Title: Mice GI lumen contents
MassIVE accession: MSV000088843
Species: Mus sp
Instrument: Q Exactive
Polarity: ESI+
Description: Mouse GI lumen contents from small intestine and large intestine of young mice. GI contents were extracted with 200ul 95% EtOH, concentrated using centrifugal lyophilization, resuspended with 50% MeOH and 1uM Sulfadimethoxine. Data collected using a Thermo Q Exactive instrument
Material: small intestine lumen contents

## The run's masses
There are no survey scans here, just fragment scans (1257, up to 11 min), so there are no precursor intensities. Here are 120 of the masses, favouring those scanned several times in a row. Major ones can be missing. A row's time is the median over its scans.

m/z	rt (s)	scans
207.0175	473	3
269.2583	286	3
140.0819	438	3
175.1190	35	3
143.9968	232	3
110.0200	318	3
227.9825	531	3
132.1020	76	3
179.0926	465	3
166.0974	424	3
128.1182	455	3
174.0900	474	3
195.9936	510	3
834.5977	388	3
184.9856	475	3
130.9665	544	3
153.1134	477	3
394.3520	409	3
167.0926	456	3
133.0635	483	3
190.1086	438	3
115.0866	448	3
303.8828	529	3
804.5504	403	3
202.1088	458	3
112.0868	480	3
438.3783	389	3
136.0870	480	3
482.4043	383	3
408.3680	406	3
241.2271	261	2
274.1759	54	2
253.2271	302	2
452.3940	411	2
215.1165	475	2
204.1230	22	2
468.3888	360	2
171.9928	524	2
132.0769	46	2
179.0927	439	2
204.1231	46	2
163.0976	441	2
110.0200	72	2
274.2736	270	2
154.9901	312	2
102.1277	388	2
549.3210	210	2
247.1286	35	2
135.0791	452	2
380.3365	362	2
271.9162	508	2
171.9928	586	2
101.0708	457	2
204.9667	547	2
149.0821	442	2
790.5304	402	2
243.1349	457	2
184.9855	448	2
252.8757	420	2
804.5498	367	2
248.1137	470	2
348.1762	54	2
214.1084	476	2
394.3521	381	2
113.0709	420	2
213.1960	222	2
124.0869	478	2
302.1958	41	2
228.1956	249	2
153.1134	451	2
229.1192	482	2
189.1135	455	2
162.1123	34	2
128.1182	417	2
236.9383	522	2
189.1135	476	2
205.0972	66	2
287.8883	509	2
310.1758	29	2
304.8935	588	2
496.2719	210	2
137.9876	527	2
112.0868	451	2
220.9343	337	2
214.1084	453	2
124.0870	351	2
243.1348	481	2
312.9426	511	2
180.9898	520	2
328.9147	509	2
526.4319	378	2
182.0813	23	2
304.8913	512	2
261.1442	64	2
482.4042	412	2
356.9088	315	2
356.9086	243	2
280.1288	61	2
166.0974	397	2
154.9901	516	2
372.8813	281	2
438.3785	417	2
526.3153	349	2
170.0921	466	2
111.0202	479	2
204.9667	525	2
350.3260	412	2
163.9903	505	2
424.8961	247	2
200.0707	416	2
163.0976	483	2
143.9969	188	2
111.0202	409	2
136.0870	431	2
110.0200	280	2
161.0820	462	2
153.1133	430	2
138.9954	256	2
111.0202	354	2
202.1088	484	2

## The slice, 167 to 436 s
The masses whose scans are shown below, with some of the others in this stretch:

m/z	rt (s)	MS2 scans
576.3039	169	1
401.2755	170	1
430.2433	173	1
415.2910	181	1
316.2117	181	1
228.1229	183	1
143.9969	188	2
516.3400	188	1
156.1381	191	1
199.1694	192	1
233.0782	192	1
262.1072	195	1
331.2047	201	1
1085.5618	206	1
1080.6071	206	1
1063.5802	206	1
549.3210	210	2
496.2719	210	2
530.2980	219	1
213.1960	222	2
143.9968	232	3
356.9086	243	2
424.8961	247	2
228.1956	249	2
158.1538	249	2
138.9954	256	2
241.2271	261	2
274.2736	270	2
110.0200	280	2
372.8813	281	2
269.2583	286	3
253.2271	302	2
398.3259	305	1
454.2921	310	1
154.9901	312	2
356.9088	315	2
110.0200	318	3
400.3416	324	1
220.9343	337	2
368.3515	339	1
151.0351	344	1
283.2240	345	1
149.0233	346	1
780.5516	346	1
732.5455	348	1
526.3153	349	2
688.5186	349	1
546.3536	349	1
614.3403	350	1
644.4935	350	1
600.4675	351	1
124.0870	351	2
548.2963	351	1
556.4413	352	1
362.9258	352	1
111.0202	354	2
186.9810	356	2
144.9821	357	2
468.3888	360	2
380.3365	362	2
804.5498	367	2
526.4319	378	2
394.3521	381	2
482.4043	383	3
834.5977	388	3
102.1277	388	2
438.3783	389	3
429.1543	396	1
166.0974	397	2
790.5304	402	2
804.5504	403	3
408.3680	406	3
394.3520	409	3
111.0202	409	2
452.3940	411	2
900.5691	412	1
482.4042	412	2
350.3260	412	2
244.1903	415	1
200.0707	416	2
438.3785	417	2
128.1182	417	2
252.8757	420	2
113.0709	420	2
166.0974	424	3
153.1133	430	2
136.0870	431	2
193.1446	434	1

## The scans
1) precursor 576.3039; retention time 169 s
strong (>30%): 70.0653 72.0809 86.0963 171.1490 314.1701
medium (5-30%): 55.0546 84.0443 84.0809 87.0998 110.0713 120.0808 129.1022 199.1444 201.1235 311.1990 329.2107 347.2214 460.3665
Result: C25H46N5O8S+; most likely C25H45N5O8S as [M+H]+. No structure assigned. Estimated probability 0.77.
Peak assignments:
m/z 55.0546 C4H7+
m/z 70.0653 C4H8N+
m/z 72.0809 C4H10N+
m/z 84.0443 C4H6NO+
m/z 84.0809 C5H10N+
m/z 86.0963 C5H12N+
m/z 110.0713 C5H8N3+
m/z 120.0808 C8H10N+
m/z 129.1022 C6H13N2O+
m/z 171.1490 C9H19N2O+
m/z 199.1444 C10H19N2O2+
m/z 201.1235 C9H17N2O3+
m/z 314.1701 C14H24N3O5+
m/z 329.2107 C21H29O3+
m/z 347.2214 C21H31O4+

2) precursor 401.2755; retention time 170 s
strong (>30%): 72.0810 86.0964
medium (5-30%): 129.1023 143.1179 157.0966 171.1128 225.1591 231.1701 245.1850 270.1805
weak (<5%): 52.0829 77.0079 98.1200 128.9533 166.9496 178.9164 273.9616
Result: C19H37N4O5+; most likely C19H36N4O5 as [M+H]+. No structure assigned. Estimated probability 0.96. Likely class: Polypeptides.
Peak assignments:
m/z 72.0810 C4H10N+
m/z 86.0964 C5H12N+
m/z 129.1023 C6H13N2O+
m/z 143.1179 C7H15N2O+
m/z 157.0966 C7H13N2O2+
m/z 171.1128 C8H15N2O2+
m/z 225.1591 C12H21N2O2+ loss of C7H16N2O3
m/z 231.1701 C11H23N2O3+ loss of C8H14N2O2
m/z 245.1850 C12H25N2O3+ loss of C7H12N2O2
m/z 270.1805 C13H24N3O3+ loss of C6H13NO2

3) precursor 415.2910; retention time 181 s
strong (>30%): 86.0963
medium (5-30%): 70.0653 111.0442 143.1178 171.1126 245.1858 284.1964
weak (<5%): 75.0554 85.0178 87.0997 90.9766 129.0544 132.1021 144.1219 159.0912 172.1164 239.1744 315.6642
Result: C20H39N4O5+; most likely C20H38N4O5 as [M+H]+. No structure assigned. Estimated probability 0.96. Likely class: Polypeptides.
Peak assignments:
m/z 70.0653 C4H8N+
m/z 86.0963 C5H12N+
m/z 111.0442 C6H7O2+
m/z 132.1021 C6H14NO2+
m/z 143.1178 C7H15N2O+
m/z 171.1126 C8H15N2O2+
m/z 245.1858 C12H25N2O3+ loss of C8H14N2O2
m/z 284.1964 C14H26N3O3+ loss of C6H13NO2

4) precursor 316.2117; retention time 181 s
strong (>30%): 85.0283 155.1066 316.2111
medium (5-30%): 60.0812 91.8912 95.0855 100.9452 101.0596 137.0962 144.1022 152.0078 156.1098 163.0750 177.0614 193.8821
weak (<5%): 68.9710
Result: Level 3: CAR 9:1;O | C16H29NO5 | [M+H]+.
Peak assignments:
m/z 60.0812 C3H10N+
m/z 85.0283 C4H5O2+
m/z 95.0855 C7H11+
m/z 101.0596 C5H9O2+
m/z 137.0962 C9H13O+ loss of C7H17NO4
m/z 144.1022 C7H14NO2+ loss of C9H16O3
m/z 155.1066 C9H15O2+ loss of C7H15NO3
m/z 163.0750 C10H11O2+
m/z 316.2111 precursor

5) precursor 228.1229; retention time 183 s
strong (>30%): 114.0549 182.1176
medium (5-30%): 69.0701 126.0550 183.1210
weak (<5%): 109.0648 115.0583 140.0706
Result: C11H18NO4+; most likely C11H17NO4 as [M+H]+. No structure assigned. Estimated probability 0.99. Likely class: Carboxylic acids and derivatives.
Peak assignments:
m/z 69.0701 C5H9+ loss of C6H9NO4
m/z 114.0549 C5H8NO2+ loss of C6H10O2
m/z 126.0550 C6H8NO2+ loss of C5H10O2
m/z 182.1176 C10H16NO2+ loss of CH2O2
Chance of each structure for C11H17NO4 [M+H]+:
2-(2,6-dioxopiperidin-1-yl)-4-methylpentanoic acid, CC(C)CC(C(=O)O)N1C(=O)CCCC1=O 0.15
2-(2,6-dioxopiperidin-1-yl)-3-methylpentanoic acid, CCC(C)C(C(=O)O)N1C(=O)CCCC1=O 0.14
2-(2,6-dioxopiperidin-1-yl)hexanoic acid, CCCCC(C(=O)O)N1C(=O)CCCC1=O 0.08
something else 0.63

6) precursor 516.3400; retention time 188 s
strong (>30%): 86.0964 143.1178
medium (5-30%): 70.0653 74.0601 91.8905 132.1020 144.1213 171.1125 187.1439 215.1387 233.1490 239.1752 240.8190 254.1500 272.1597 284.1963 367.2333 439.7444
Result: C24H46N5O7+; most likely C24H45N5O7 as [M+H]+. No structure assigned. Estimated probability 0.96. Likely class: Carboxylic acids and derivatives.
Peak assignments:
m/z 70.0653 C4H8N+
m/z 74.0601 C3H8NO+
m/z 86.0964 C5H12N+
m/z 132.1020 C6H14NO2+
m/z 143.1178 C7H15N2O+
m/z 171.1125 C8H15N2O2+
m/z 187.1439 C9H19N2O2+
m/z 215.1387 C10H19N2O3+
m/z 233.1490 C10H21N2O4+
m/z 239.1752 C13H23N2O2+
m/z 254.1500 C12H20N3O3+
m/z 272.1597 C12H22N3O4+
m/z 284.1963 C14H26N3O3+
m/z 367.2333 C18H31N4O4+ loss of C6H15NO3

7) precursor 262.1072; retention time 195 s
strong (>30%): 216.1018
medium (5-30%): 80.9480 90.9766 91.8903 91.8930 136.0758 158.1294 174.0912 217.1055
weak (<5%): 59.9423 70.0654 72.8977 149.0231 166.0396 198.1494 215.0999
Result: The ion is C14H16NO4+. Estimated probability 0.99.
Peak assignments:
m/z 70.0654 C4H8N+ loss of C10H8O4
m/z 136.0758 C8H10NO+ loss of C6H6O3
m/z 149.0231 C8H5O3+ loss of C6H11NO
m/z 174.0912 C11H12NO+ loss of C3H4O3
m/z 216.1018 C13H14NO2+ loss of CH2O2

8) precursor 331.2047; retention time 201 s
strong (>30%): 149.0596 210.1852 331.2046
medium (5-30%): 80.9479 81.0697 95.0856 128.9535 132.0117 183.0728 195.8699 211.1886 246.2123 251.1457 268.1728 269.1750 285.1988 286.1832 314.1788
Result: The ion is C16H31N2O3S+. Estimated probability 0.93.
Peak assignments:
m/z 81.0697 C6H9+
m/z 95.0856 C7H11+
m/z 132.0117 C4H6NO2S+ loss of C12H25NO
m/z 149.0596 C9H9O2+
m/z 210.1852 C13H24NO+ loss of C3H7NO2S
m/z 251.1457 C15H23OS+
m/z 268.1728 C15H26NOS+ loss of CH5NO2
m/z 285.1988 C15H29N2OS+ loss of CH2O2
m/z 286.1832 C15H28NO2S+ loss of CH3NO
m/z 314.1788 C16H28NO3S+ loss of NH3
m/z 331.2046 precursor

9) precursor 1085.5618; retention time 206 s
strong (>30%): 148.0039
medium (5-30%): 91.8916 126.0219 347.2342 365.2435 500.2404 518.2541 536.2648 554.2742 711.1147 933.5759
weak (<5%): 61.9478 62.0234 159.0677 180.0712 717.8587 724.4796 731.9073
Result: The ion is C52H90N2NaO16S2+. Estimated probability 0.98. Likely class: Steroids and steroid derivatives.
Peak assignments:
m/z 62.0234 CH4NO2+
m/z 126.0219 C2H8NO3S+
m/z 148.0039 C2H7NNaO3S+
m/z 347.2342 C23H32NaO+
m/z 365.2435 C20H33N2O4+

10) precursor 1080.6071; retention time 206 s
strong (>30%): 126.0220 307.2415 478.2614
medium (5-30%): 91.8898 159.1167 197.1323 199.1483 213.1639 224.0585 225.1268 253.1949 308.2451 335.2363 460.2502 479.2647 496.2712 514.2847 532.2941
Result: C52H94N3O16S2+; most likely C26H45NO8S as [2M+NH4]+. No structure assigned. Estimated probability 0.92. Likely class: Steroids and steroid derivatives. This ion alone may not settle the call.
Peak assignments:
m/z 126.0220 C2H8NO3S+
m/z 159.1167 C12H15+
m/z 197.1323 C15H17+
m/z 199.1483 C15H19+
m/z 213.1639 C16H21+
m/z 224.0585 C7H14NO5S+
m/z 253.1949 C19H25+

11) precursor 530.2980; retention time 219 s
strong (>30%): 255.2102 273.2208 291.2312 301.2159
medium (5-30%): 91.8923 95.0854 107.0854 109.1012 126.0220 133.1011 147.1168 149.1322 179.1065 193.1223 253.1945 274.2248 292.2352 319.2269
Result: Small ions: 149.1322 C11H17+, 147.1168 C11H15+, 133.1011 C10H13+, 109.1012 C8H13+, 107.0854 C8H11+, 95.0854 C7H11+. No confident formula. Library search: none.

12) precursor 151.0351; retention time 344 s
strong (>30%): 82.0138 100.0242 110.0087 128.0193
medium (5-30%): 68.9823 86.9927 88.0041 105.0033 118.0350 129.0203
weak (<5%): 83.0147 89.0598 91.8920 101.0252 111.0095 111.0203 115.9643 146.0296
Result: Likely magnesium adduct ion: MgC5H7N2O2+. Estimated probability 0.79.

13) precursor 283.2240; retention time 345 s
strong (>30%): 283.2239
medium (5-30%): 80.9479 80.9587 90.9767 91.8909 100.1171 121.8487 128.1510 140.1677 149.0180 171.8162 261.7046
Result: Tentative composition C15H32NaO3+. This ion alone may not settle the call.

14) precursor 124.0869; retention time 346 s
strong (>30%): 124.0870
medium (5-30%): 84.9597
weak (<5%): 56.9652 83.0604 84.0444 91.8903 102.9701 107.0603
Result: The ion is C6H10N3+. A better scan would help confirm this.

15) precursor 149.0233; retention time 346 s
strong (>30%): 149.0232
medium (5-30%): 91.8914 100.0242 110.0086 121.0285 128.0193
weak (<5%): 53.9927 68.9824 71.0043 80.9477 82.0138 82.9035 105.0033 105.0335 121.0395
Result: The ion is C8H5O3+. A better scan would help confirm this.

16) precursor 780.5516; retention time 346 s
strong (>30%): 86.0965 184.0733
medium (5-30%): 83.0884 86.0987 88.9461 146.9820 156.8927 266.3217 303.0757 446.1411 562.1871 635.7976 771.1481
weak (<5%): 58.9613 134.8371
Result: Tentative composition C42H80NNaO8P+. Estimated probability 0.87. Likely class: Glycerophospholipids. A better scan would help confirm this.
Peak assignments:
m/z 86.0965 C5H12N+
m/z 146.9820 C2H5NaO4P+

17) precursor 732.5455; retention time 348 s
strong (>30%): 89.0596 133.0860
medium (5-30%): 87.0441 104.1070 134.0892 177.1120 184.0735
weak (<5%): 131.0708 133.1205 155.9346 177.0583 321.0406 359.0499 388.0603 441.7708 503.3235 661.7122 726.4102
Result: Tentatively CCCCCCCCCCCCOCCOCCOCCOCCOCCOCCOCCOCCOCCOCCOCCOCCO or a related isomer (C36H74O13, [M+NH4]+). Estimated probability 0.57. Likely class: Organooxygen compounds.
Peak assignments:
m/z 87.0441 C4H7O2+
m/z 89.0596 C4H9O2+
m/z 131.0708 C6H11O3+
m/z 133.0860 C6H13O3+
m/z 177.1120 C8H17O4+

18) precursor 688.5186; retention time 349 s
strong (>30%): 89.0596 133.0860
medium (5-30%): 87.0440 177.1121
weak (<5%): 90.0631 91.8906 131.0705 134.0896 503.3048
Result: C34H74NO12+; most likely C34H70O12 as [M+NH4]+. No structure assigned. Estimated probability 0.87. Likely class: Organooxygen compounds.
Peak assignments:
m/z 87.0440 C4H7O2+
m/z 89.0596 C4H9O2+
m/z 133.0860 C6H13O3+
m/z 177.1121 C8H17O4+
Chance of each structure for C34H70O12 [M+NH4]+:
CCCCCCCCCCCCOCCOCCOCCOCCOCCOCCOCCOCCOCCOCCOCCO 0.36
CCCCCCCCCCC(C)OCCOCCOCCOCCOCCOCCOCCOCCOCCOCCOCCO (in silico) 0.04
something else 0.60

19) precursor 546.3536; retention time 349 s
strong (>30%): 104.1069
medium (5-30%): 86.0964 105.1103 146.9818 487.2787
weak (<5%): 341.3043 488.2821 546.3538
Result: C26H54NNaO7P+; most likely C26H54NO7P as [M+Na]+. No structure assigned. Estimated probability 0.99. Likely class: Glycerophospholipids.
Peak assignments:
m/z 86.0964 C5H12N+
m/z 104.1069 C5H14NO+
m/z 146.9818 C2H5NaO4P+
m/z 341.3043 C21H41O3+
m/z 487.2787 C23H45NaO7P+ loss of C3H9N
m/z 546.3538 precursor

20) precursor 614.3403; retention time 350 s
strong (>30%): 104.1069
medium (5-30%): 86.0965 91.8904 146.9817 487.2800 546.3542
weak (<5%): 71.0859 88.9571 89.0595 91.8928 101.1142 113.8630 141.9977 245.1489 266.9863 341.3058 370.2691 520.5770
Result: Small ions: 104.1069 C5H14NO+, 86.0965 C5H12N+. No confident formula. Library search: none.

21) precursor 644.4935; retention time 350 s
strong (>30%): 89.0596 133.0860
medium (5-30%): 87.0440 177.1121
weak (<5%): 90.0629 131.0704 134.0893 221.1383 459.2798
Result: C32H70NO11+; most likely C32H66O11 as [M+NH4]+. No structure assigned. Estimated probability 0.89. Likely class: Organooxygen compounds.
Peak assignments:
m/z 87.0440 C4H7O2+
m/z 89.0596 C4H9O2+
m/z 133.0860 C6H13O3+
m/z 177.1121 C8H17O4+
Chance of each structure for C32H66O11 [M+NH4]+:
CCCCCCCCCCCCOCCOCCOCCOCCOCCOCCOCCOCCOCCOCCO 0.37
CC(C)CC(C)CC(CC(C)C)OCCOCCOCCOCCOCCOCCOCCOCCOCCOCCO 0.06
CCCCCCCCCCC(C)OCCOCCOCCOCCOCCOCCOCCOCCOCCOCCO (in silico) 0.04
something else 0.53

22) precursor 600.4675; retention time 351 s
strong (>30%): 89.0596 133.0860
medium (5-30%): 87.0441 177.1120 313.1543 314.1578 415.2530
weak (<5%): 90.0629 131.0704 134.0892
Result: Likely Polidocanol, CCCCCCCCCCCCOCCOCCOCCOCCOCCOCCOCCOCCOCCO or a close isomer (C30H62O10, [M+NH4]+). Estimated probability 0.86. Likely class: Organooxygen compounds.
Peak assignments:
m/z 87.0441 C4H7O2+
m/z 89.0596 C4H9O2+
m/z 133.0860 C6H13O3+
m/z 177.1120 C8H17O4+
m/z 415.2530 C18H39O10+ loss of C12H27N

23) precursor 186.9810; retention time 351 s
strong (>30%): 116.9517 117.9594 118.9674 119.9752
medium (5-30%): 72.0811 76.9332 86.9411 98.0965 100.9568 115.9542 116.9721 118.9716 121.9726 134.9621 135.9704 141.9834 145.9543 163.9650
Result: Likely inorganic or metal-containing ion. Estimated probability 0.80.

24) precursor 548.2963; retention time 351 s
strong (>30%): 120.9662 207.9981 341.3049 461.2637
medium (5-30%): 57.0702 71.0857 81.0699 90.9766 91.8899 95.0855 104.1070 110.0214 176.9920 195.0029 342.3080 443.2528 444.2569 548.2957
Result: A weak lead: LPS 18:0, C24H48NO9P, [M+Na]+. Estimated probability 0.64.
Peak assignments:
m/z 57.0702 C4H9+
m/z 71.0857 C5H11+
m/z 81.0699 C6H9+
m/z 95.0855 C7H11+
m/z 104.1070 C5H14NO+
m/z 110.0214 C3H5NNaO2+
m/z 176.9920 C3H7NaO5P+
m/z 195.0029 C3H9NaO6P+
m/z 207.9981 C3H8NNaO6P+
m/z 341.3049 C21H41O3+
m/z 443.2528 C21H41NaO6P+ loss of C3H7NO3
m/z 461.2637 C21H43NaO7P+ loss of C3H5NO2
m/z 548.2957 precursor

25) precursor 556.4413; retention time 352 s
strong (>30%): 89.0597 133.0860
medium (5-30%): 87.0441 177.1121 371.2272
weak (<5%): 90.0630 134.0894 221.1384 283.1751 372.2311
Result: Likely Octaethylene glycol monododecyl ether, CCCCCCCCCCCCOCCOCCOCCOCCOCCOCCOCCOCCO or a close isomer (C28H58O9, [M+NH4]+). Estimated probability 0.74. Likely class: Organooxygen compounds.
Peak assignments:
m/z 87.0441 C4H7O2+
m/z 89.0597 C4H9O2+
m/z 133.0860 C6H13O3+
m/z 177.1121 C8H17O4+
m/z 371.2272 C16H35O9+ loss of C12H27N

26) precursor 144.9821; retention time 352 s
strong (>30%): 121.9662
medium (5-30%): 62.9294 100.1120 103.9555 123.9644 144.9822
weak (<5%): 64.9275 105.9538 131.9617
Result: Likely inorganic or metal-containing ion. Estimated probability 0.80.

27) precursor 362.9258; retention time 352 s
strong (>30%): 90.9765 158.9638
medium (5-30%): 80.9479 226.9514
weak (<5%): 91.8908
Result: Likely salt cluster ion. Estimated probability 0.80.

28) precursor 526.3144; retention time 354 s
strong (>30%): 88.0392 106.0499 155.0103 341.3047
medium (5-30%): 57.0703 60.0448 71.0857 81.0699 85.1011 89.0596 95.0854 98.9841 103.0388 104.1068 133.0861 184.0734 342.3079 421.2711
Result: Comes out with scan 24, and the two masses fit one molecule, C24H48NO9P, as [M+Na]+ there and [M+H]+ here. A weak lead: LPS 18:0, C24H48NO9P, [M+H]+. Estimated probability 0.92.
Peak assignments:
m/z 57.0703 C4H9+
m/z 60.0448 C2H6NO+
m/z 71.0857 C5H11+
m/z 81.0699 C6H9+
m/z 85.1011 C6H13+
m/z 88.0392 C3H6NO2+
m/z 89.0596 C4H9O2+
m/z 95.0854 C7H11+
m/z 98.9841 H4O4P+
m/z 103.0388 C4H7O3+
m/z 104.1068 C5H14NO+
m/z 106.0499 C3H8NO3+
m/z 133.0861 C6H13O3+
m/z 155.0103 C3H8O5P+
m/z 184.0734 C5H15NO4P+
m/z 341.3047 C21H41O3+ loss of C3H8NO6P
m/z 421.2711 C21H42O6P+ loss of C3H7NO3

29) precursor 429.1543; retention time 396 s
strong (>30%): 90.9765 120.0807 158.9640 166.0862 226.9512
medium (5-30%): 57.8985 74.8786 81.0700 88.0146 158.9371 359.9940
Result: Small ions: 166.0862 C9H12NO2+, 120.0807 C8H10N+, 81.0700 C6H9+. No confident formula. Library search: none.

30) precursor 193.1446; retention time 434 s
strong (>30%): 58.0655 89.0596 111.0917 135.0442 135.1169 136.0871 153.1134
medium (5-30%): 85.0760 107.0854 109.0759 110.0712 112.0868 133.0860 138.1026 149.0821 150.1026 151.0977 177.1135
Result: Tentative composition C10H17N4+. The call may need more than this one scan. Estimated probability 0.67.
Peak assignments:
m/z 58.0655 C3H8N+ loss of C7H9N3
m/z 85.0760 C4H9N2+ loss of C6H8N2
m/z 107.0854 C8H11+ loss of C2H6N4
m/z 109.0759 C6H9N2+ loss of C4H8N2
m/z 110.0712 C5H8N3+ loss of C5H9N
m/z 111.0917 C6H11N2+ loss of C4H6N2
m/z 112.0868 C5H10N3+ loss of C5H7N
m/z 136.0871 C7H10N3+ loss of C3H7N
m/z 138.1026 C7H12N3+ loss of C3H5N
m/z 149.0821 C7H9N4+ loss of C3H8
m/z 150.1026 C8H12N3+ loss of C2H5N
m/z 151.0977 C7H11N4+ loss of C3H6
m/z 153.1134 C7H13N4+ loss of C3H4

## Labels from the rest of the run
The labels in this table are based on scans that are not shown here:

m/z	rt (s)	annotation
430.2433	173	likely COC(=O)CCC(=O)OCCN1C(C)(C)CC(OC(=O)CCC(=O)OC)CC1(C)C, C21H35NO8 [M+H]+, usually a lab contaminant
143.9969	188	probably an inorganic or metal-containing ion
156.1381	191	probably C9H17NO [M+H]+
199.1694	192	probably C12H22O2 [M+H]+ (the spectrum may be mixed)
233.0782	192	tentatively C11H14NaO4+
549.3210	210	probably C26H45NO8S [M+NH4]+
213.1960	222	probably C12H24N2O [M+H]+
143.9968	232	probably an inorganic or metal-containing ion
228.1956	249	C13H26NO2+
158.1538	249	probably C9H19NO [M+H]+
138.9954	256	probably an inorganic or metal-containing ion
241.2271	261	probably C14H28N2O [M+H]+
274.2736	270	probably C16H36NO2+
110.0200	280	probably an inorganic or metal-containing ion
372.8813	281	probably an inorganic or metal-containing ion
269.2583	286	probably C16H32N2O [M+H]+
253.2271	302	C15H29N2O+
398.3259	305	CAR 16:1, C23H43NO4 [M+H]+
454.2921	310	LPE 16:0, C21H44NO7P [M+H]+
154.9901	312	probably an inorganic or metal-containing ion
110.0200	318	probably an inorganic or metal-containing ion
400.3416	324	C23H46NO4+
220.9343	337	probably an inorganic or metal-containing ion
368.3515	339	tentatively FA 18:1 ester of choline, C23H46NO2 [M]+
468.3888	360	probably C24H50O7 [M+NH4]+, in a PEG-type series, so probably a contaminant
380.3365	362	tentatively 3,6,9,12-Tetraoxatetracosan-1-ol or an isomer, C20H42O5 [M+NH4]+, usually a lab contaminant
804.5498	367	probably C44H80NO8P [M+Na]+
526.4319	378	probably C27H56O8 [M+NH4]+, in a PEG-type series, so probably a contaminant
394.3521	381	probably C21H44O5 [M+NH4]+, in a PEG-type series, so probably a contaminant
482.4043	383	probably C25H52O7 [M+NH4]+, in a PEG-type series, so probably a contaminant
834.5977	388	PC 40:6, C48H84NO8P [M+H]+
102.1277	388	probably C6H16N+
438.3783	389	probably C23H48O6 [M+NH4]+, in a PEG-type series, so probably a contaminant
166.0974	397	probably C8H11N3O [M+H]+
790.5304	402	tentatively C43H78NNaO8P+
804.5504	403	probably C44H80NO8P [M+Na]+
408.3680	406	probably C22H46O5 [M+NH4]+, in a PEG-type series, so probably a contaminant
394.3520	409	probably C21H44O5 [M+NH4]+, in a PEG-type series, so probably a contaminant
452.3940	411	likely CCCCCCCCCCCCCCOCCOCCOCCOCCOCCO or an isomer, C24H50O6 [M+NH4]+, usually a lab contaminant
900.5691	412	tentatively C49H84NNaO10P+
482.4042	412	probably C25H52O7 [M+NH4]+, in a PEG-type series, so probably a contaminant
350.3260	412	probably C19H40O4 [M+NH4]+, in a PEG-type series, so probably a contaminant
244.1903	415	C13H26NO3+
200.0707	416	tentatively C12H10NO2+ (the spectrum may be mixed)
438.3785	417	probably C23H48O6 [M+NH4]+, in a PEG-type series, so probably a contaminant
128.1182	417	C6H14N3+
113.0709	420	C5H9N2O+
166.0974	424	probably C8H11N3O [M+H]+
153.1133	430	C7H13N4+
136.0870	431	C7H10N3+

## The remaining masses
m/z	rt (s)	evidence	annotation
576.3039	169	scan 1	probably C25H45N5O8S [M+H]+
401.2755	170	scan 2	probably C19H36N4O5 [M+H]+
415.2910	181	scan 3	probably C20H38N4O5 [M+H]+
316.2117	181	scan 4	CAR 9:1;O, C16H29NO5 [M+H]+
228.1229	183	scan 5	probably C11H17NO4 [M+H]+
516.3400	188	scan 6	probably C24H45N5O7 [M+H]+
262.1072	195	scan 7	C14H16NO4+
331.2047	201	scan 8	C16H31N2O3S+
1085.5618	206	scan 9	C52H90N2NaO16S2+
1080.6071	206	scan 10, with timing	probably [2M+NH4]+ of the molecule that gives 549.3210 (C26H45NO8S)
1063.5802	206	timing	probably [2M+H]+ of the molecule that gives 549.3210 (C26H45NO8S)
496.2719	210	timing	probably [M+H-2H2O]+ of the molecule that gives 549.3210 (C26H45NO8S)
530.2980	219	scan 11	unlabelled
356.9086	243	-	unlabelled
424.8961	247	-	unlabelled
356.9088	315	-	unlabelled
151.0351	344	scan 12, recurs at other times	probably a magnesium adduct ion (perhaps background, or a peak's tail)
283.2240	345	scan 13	tentatively C15H32NaO3+
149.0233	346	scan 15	probably C8H5O3+
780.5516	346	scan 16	tentatively C42H80NNaO8P+
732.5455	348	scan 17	tentatively CCCCCCCCCCCCOCCOCCOCCOCCOCCOCCOCCOCCOCCOCCOCCOCCO or an isomer, C36H74O13 [M+NH4]+, usually a lab contaminant
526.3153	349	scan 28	tentatively LPS 18:0, C24H48NO9P [M+H]+
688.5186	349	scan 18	probably C34H70O12 [M+NH4]+, in a PEG-type series, so probably a contaminant
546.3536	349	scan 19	probably C26H54NO7P [M+Na]+
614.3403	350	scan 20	unlabelled
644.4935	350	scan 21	probably C32H66O11 [M+NH4]+, in a PEG-type series, so probably a contaminant
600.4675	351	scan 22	likely Polidocanol or an isomer, C30H62O10 [M+NH4]+, usually a lab contaminant
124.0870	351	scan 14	probably C6H10N3+
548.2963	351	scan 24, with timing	probably [M+Na]+ of the molecule that gives 526.3153 (tentatively LPS 18:0)
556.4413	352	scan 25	likely Octaethylene glycol monododecyl ether or an isomer, C28H58O9 [M+NH4]+, usually a lab contaminant
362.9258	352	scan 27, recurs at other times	probably a salt cluster ion (perhaps background, or a peak's tail)
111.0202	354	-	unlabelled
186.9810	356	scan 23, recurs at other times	probably an inorganic or metal-containing ion (perhaps background, or a peak's tail)
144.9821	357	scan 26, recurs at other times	probably an inorganic or metal-containing ion (perhaps background, or a peak's tail)
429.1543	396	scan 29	unlabelled
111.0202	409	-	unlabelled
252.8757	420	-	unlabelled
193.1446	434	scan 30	tentatively C10H17N4+

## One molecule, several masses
- At 210 s, 4 masses probably come from one molecule, C26H45NO8S: 549.3210 [M+NH4]+, 496.2719 [M+H-2H2O]+, 1063.5802 [2M+H]+ and 1080.6071 [2M+NH4]+.
- At 349 s, 2 masses probably come from one molecule, tentatively LPS 18:0 (C24H48NO9P): 526.3153 [M+H]+ and 548.2963 [M+Na]+.